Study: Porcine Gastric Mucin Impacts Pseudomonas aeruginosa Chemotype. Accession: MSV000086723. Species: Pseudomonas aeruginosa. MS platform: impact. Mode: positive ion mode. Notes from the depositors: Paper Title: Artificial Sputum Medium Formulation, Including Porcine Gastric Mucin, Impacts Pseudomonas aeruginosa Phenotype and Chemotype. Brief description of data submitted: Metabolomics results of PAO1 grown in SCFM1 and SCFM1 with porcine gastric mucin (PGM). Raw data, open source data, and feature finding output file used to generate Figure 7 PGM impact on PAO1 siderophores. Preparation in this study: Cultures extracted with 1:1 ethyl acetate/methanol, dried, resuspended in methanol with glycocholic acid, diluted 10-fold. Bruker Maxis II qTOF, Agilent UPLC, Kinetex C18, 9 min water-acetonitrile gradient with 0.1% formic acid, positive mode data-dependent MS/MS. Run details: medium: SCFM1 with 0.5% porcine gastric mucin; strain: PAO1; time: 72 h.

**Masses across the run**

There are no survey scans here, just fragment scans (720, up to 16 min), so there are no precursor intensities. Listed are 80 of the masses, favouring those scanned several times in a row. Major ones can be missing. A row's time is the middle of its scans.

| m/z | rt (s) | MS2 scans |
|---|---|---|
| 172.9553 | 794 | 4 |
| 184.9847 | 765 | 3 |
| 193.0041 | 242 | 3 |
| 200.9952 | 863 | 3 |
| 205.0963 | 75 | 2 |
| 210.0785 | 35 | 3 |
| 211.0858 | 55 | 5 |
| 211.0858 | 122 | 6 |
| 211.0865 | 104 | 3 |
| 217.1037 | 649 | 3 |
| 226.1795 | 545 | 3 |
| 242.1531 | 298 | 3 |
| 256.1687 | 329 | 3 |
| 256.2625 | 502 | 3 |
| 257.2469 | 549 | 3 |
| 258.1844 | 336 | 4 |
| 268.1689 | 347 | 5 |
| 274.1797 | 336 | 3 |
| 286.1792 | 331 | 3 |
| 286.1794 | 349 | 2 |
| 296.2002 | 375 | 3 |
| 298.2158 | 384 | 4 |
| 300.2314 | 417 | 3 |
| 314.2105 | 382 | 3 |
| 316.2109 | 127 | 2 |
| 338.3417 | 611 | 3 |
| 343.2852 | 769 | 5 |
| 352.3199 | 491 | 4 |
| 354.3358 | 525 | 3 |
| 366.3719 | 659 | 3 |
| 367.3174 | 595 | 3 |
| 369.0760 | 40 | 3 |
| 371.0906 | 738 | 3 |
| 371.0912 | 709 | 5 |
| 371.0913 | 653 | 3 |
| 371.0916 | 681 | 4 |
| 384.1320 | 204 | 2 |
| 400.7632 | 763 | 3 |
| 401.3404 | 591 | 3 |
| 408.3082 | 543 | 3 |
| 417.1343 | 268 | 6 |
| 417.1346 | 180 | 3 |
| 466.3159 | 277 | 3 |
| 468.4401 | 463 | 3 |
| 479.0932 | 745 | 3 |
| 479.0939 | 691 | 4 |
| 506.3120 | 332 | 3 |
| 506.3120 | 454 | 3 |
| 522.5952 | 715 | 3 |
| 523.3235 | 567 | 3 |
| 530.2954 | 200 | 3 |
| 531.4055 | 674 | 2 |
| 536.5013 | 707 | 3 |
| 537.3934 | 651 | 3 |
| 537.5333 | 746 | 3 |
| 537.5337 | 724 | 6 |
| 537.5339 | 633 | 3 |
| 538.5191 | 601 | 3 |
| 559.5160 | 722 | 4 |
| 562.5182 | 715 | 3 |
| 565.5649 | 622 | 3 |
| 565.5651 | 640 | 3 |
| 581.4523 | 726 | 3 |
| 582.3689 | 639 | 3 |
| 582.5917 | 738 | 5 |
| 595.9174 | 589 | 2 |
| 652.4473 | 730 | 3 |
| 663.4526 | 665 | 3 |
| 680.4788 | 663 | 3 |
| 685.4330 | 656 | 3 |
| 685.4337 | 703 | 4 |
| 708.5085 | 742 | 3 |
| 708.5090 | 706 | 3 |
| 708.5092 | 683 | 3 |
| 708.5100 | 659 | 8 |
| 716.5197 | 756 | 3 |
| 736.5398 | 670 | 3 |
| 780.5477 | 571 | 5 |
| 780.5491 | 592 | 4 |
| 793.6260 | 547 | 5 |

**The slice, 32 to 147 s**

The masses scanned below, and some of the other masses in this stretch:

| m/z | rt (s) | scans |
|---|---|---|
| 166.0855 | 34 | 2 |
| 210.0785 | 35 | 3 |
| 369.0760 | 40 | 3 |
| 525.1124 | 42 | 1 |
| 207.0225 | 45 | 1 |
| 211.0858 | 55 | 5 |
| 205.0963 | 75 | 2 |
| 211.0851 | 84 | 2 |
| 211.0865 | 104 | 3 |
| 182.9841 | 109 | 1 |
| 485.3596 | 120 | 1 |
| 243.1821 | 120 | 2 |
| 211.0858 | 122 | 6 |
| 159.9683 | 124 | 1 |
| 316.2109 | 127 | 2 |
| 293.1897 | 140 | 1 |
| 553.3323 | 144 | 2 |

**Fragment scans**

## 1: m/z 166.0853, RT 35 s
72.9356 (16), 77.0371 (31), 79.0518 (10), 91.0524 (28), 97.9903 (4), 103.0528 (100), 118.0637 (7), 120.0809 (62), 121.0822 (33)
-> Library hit: Phenylalanine; C9H11NO2; [M+H]+; NC(Cc1ccccc1)C(=O)O. Compound class: Carboxylic acids and derivatives.
Assigned peaks: m/z 103.0528 C8H7+ (loss of CH5NO2) | m/z 118.0637 C8H8N+ (loss of CH4O2) | m/z 120.0809 C8H10N+ phenylalanine immonium

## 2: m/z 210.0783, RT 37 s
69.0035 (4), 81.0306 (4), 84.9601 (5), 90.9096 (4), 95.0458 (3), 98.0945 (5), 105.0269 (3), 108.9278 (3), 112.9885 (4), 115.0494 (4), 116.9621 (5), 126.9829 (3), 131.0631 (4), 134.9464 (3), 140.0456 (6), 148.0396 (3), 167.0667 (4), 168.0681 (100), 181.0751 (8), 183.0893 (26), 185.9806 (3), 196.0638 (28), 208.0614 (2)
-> Likely 3[N-Morpholino]propane sulfonic acid, O=S(=O)(O)CCCN1CCOCC1 (C7H15NO4S, [M+H]+). A better scan would help confirm this. (p = 0.90).
Ranked candidates for C7H15NO4S [M+H]+: 3[N-Morpholino]propane sulfonic acid, O=S(=O)(O)CCCN1CCOCC1, p=0.90 | not listed, p=0.10
Assigned peaks: m/z 168.0681 C5H14NO3S+ (loss of C2H2O) | m/z 196.0638 C6H14NO4S+ (loss of CH2)

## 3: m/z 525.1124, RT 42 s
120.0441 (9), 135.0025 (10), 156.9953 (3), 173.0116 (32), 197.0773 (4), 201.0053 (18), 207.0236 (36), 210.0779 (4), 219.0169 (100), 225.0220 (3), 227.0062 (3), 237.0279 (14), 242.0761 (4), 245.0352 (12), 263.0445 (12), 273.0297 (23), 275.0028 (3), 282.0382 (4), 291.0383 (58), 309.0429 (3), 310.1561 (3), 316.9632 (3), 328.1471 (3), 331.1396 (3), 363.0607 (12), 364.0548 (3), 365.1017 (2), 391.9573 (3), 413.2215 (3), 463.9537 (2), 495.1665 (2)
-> Precursor loses C6H10O5 to 363.0607, C12H20O10 to 201.0053.

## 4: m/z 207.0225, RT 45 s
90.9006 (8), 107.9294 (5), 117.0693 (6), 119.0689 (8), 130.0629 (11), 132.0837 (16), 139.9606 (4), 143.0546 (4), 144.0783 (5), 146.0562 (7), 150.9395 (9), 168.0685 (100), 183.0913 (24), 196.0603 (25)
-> Unassigned.

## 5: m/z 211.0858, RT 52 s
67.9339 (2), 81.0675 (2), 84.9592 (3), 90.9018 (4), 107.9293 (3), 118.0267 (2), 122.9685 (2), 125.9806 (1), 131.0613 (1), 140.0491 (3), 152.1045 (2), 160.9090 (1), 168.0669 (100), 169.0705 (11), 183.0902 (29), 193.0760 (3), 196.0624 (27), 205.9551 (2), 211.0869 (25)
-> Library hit: Pyocyanin; C13H10N2O; [M+H]+; Cn1c2cccc(=O)c-2nc2ccccc21.
Assigned peaks: m/z 140.0491 C10H6N+ (loss of C3H5NO) | m/z 168.0669 C11H8N2+• | m/z 183.0902 C12H11N2+ (loss of CO) | m/z 193.0760 C13H9N2+ (loss of H2O) | m/z 196.0624 C12H8N2O+• | m/z 211.0869 precursor

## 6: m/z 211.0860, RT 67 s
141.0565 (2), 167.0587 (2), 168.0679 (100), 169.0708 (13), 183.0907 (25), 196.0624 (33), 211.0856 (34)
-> Neutral formula C13H10N2O ([M+H]+); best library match Pyocyanin, SMILES Cn1c2cccc(=O)c-2nc2ccccc21. The isomer 2-Methoxyphenazine (COc1ccc2nc3ccccc3nc2c1) fits about as well. Belongs to Organoheterocyclic compounds / Diazanaphthalenes.
Assigned peaks: m/z 167.0587 C11H7N2+ (loss of C2H4O) | m/z 168.0679 C11H8N2+• | m/z 183.0907 C12H11N2+ (loss of CO) | m/z 196.0624 C12H8N2O+• | m/z 211.0856 precursor

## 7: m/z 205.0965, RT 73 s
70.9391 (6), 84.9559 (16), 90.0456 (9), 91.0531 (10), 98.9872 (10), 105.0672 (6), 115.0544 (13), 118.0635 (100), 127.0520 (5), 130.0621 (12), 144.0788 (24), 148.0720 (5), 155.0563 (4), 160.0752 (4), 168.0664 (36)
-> Composition C11H13N2O2+; not identified further. A better scan would help confirm this. Some main peaks are unassigned, so the spectrum may be mixed.

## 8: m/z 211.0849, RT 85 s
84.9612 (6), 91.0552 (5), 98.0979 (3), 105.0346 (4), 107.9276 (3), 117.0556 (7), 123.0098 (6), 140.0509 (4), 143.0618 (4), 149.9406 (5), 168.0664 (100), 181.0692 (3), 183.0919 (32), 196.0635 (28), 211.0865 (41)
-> C13H11N2O+; most likely C13H10N2O as [M+H]+. No structure assigned. (p = 0.90).
Ranked candidates: Pyocyanin, C[n+]1c2ccccc2nc2c([O-])cccc21 as [M+H]+, p=0.12 | 1-Methoxyphenazine, COc1cccc2nc3ccccc3nc12 as [M+H]+, p=0.04 | C[n+]1c2ccccc2nc2cc(O)ccc21 as [M]+, p=0.03 | not listed, p=0.81
Assigned peaks: m/z 168.0664 C11H8N2+• | m/z 183.0919 C12H11N2+ (loss of CO) | m/z 196.0635 C12H8N2O+• | m/z 211.0865 precursor

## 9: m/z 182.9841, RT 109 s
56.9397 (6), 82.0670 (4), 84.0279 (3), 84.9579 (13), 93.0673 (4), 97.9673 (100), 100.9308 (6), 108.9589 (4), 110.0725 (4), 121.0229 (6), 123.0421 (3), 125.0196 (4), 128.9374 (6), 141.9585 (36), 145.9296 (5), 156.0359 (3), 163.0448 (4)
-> Reads as inorganic or metal-containing ion. (p = 0.80)

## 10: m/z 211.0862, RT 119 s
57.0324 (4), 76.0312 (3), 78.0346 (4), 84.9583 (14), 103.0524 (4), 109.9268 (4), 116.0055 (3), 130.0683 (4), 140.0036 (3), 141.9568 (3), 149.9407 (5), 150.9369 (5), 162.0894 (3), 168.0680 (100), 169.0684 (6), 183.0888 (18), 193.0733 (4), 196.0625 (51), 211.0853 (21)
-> C13H11N2O+; most likely C13H10N2O as [M+H]+. No structure assigned. A better scan would help confirm this. (p = 0.91).
Ranked candidates for C13H10N2O [M+H]+: 2-Methoxyphenazine, COc1ccc2nc3ccccc3nc2c1, p=0.10 | not listed, p=0.90
Assigned peaks: m/z 168.0680 C11H8N2+• | m/z 196.0625 C12H8N2O+• | m/z 211.0853 precursor

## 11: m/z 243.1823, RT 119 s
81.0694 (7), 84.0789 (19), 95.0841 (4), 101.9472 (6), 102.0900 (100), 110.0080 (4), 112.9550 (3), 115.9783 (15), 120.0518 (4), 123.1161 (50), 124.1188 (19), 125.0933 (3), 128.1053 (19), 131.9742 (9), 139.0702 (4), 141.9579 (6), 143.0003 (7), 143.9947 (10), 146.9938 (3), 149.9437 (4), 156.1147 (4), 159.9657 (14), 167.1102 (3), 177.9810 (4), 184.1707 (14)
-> Small ions: 123.1161 C9H15+, 81.0694 C6H9+.

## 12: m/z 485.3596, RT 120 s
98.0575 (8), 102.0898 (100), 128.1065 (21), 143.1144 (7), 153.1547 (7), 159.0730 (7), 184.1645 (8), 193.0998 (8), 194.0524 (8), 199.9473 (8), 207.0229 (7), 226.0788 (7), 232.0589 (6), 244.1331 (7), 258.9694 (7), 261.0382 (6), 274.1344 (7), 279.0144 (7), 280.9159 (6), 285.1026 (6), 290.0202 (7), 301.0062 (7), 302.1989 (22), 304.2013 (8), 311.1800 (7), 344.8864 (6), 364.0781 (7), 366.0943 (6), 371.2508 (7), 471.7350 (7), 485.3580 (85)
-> Tentative composition C26H49N2O6+. A better scan would help confirm this.

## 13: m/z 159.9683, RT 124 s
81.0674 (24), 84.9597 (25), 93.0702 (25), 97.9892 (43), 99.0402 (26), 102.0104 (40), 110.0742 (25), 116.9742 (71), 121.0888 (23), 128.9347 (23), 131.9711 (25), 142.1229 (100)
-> Unknown.

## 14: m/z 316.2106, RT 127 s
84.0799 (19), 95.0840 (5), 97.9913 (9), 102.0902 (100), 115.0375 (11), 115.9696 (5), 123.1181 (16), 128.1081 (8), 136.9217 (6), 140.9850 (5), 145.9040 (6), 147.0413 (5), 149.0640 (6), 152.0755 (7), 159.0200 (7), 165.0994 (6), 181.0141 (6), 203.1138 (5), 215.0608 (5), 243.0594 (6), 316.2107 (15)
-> Tentative composition C16H30NO5+. A better scan would help confirm this. (p = 0.86).
Assigned peaks: m/z 84.0799 C5H10N+ | m/z 102.0902 C5H12NO+ | m/z 115.0375 C5H7O3+ | m/z 316.2107 precursor

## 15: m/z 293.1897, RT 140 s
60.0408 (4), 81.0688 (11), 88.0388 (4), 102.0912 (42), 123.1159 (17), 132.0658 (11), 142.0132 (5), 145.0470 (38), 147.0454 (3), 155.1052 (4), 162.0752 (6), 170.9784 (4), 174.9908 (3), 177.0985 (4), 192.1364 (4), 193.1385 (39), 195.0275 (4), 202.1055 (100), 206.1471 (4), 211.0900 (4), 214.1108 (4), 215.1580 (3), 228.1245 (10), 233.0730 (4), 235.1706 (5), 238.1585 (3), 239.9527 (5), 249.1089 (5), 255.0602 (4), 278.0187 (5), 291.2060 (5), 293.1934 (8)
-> Small ions: 132.0658 C5H10NO3+, 123.1159 C9H15+, 102.0912 C5H12NO+, 81.0688 C6H9+.

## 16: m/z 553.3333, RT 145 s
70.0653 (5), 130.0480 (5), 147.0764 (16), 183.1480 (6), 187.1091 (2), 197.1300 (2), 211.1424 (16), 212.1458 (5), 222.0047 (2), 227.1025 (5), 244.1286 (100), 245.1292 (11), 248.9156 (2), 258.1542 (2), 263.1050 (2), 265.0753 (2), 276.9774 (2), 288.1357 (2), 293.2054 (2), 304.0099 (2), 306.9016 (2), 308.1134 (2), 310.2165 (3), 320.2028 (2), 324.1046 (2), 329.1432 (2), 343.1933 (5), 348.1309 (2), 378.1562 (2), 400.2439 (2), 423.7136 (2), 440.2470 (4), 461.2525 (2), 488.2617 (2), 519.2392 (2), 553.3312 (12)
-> [M+H]+ of C26H44N6O7; a weak lead is CC(C)CC(N)C(=O)N1CCCC1C(=O)NC(C(=O)N1CCCC1C(=O)NC(CCC(N)=O)C(=O)O)C(C)C or something close to it. (p = 0.52).
Assigned peaks: m/z 70.0653 C4H8N+ | m/z 147.0764 C5H11N2O3+ | m/z 183.1480 C10H19N2O+ | m/z 211.1424 C11H19N2O2+ | m/z 244.1286 C10H18N3O4+ | m/z 343.1933 C10H27N6O7+ | m/z 553.3312 precursor

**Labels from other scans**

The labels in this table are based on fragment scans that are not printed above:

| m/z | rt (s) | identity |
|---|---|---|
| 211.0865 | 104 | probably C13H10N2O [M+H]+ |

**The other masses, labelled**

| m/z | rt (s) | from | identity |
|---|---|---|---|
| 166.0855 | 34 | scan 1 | putatively Phenylalanine, C9H11NO2 [M+H]+ |
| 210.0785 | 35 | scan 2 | likely 3[N-Morpholino]propane sulfonic acid, C7H15NO4S [M+H]+, usually a lab contaminant |
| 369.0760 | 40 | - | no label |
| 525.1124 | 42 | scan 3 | no label |
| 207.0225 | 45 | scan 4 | no label |
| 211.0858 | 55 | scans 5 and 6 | putatively Pyocyanin, C13H10N2O [M+H]+ |
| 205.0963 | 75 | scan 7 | probably C11H13N2O2+ (the spectrum may be mixed) |
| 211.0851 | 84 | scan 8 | probably C13H10N2O [M+H]+ |
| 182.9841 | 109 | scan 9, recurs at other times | probably an inorganic or metal-containing ion (perhaps background, or a peak's tail) |
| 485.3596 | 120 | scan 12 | tentatively C26H49N2O6+ |
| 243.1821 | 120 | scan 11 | no label |
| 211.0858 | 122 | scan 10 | probably C13H10N2O [M+H]+ |
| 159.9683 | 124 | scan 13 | no label |
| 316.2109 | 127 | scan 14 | tentatively C16H30NO5+ |
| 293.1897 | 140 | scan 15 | no label |
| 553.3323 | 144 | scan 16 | tentatively CC(C)CC(N)C(=O)N1CCCC1C(=O)NC(C(=O)N1CCCC1C(=O)NC(CCC(N)=O)C(=O)O)C(C)C or an isomer, C26H44N6O7 [M+H]+ |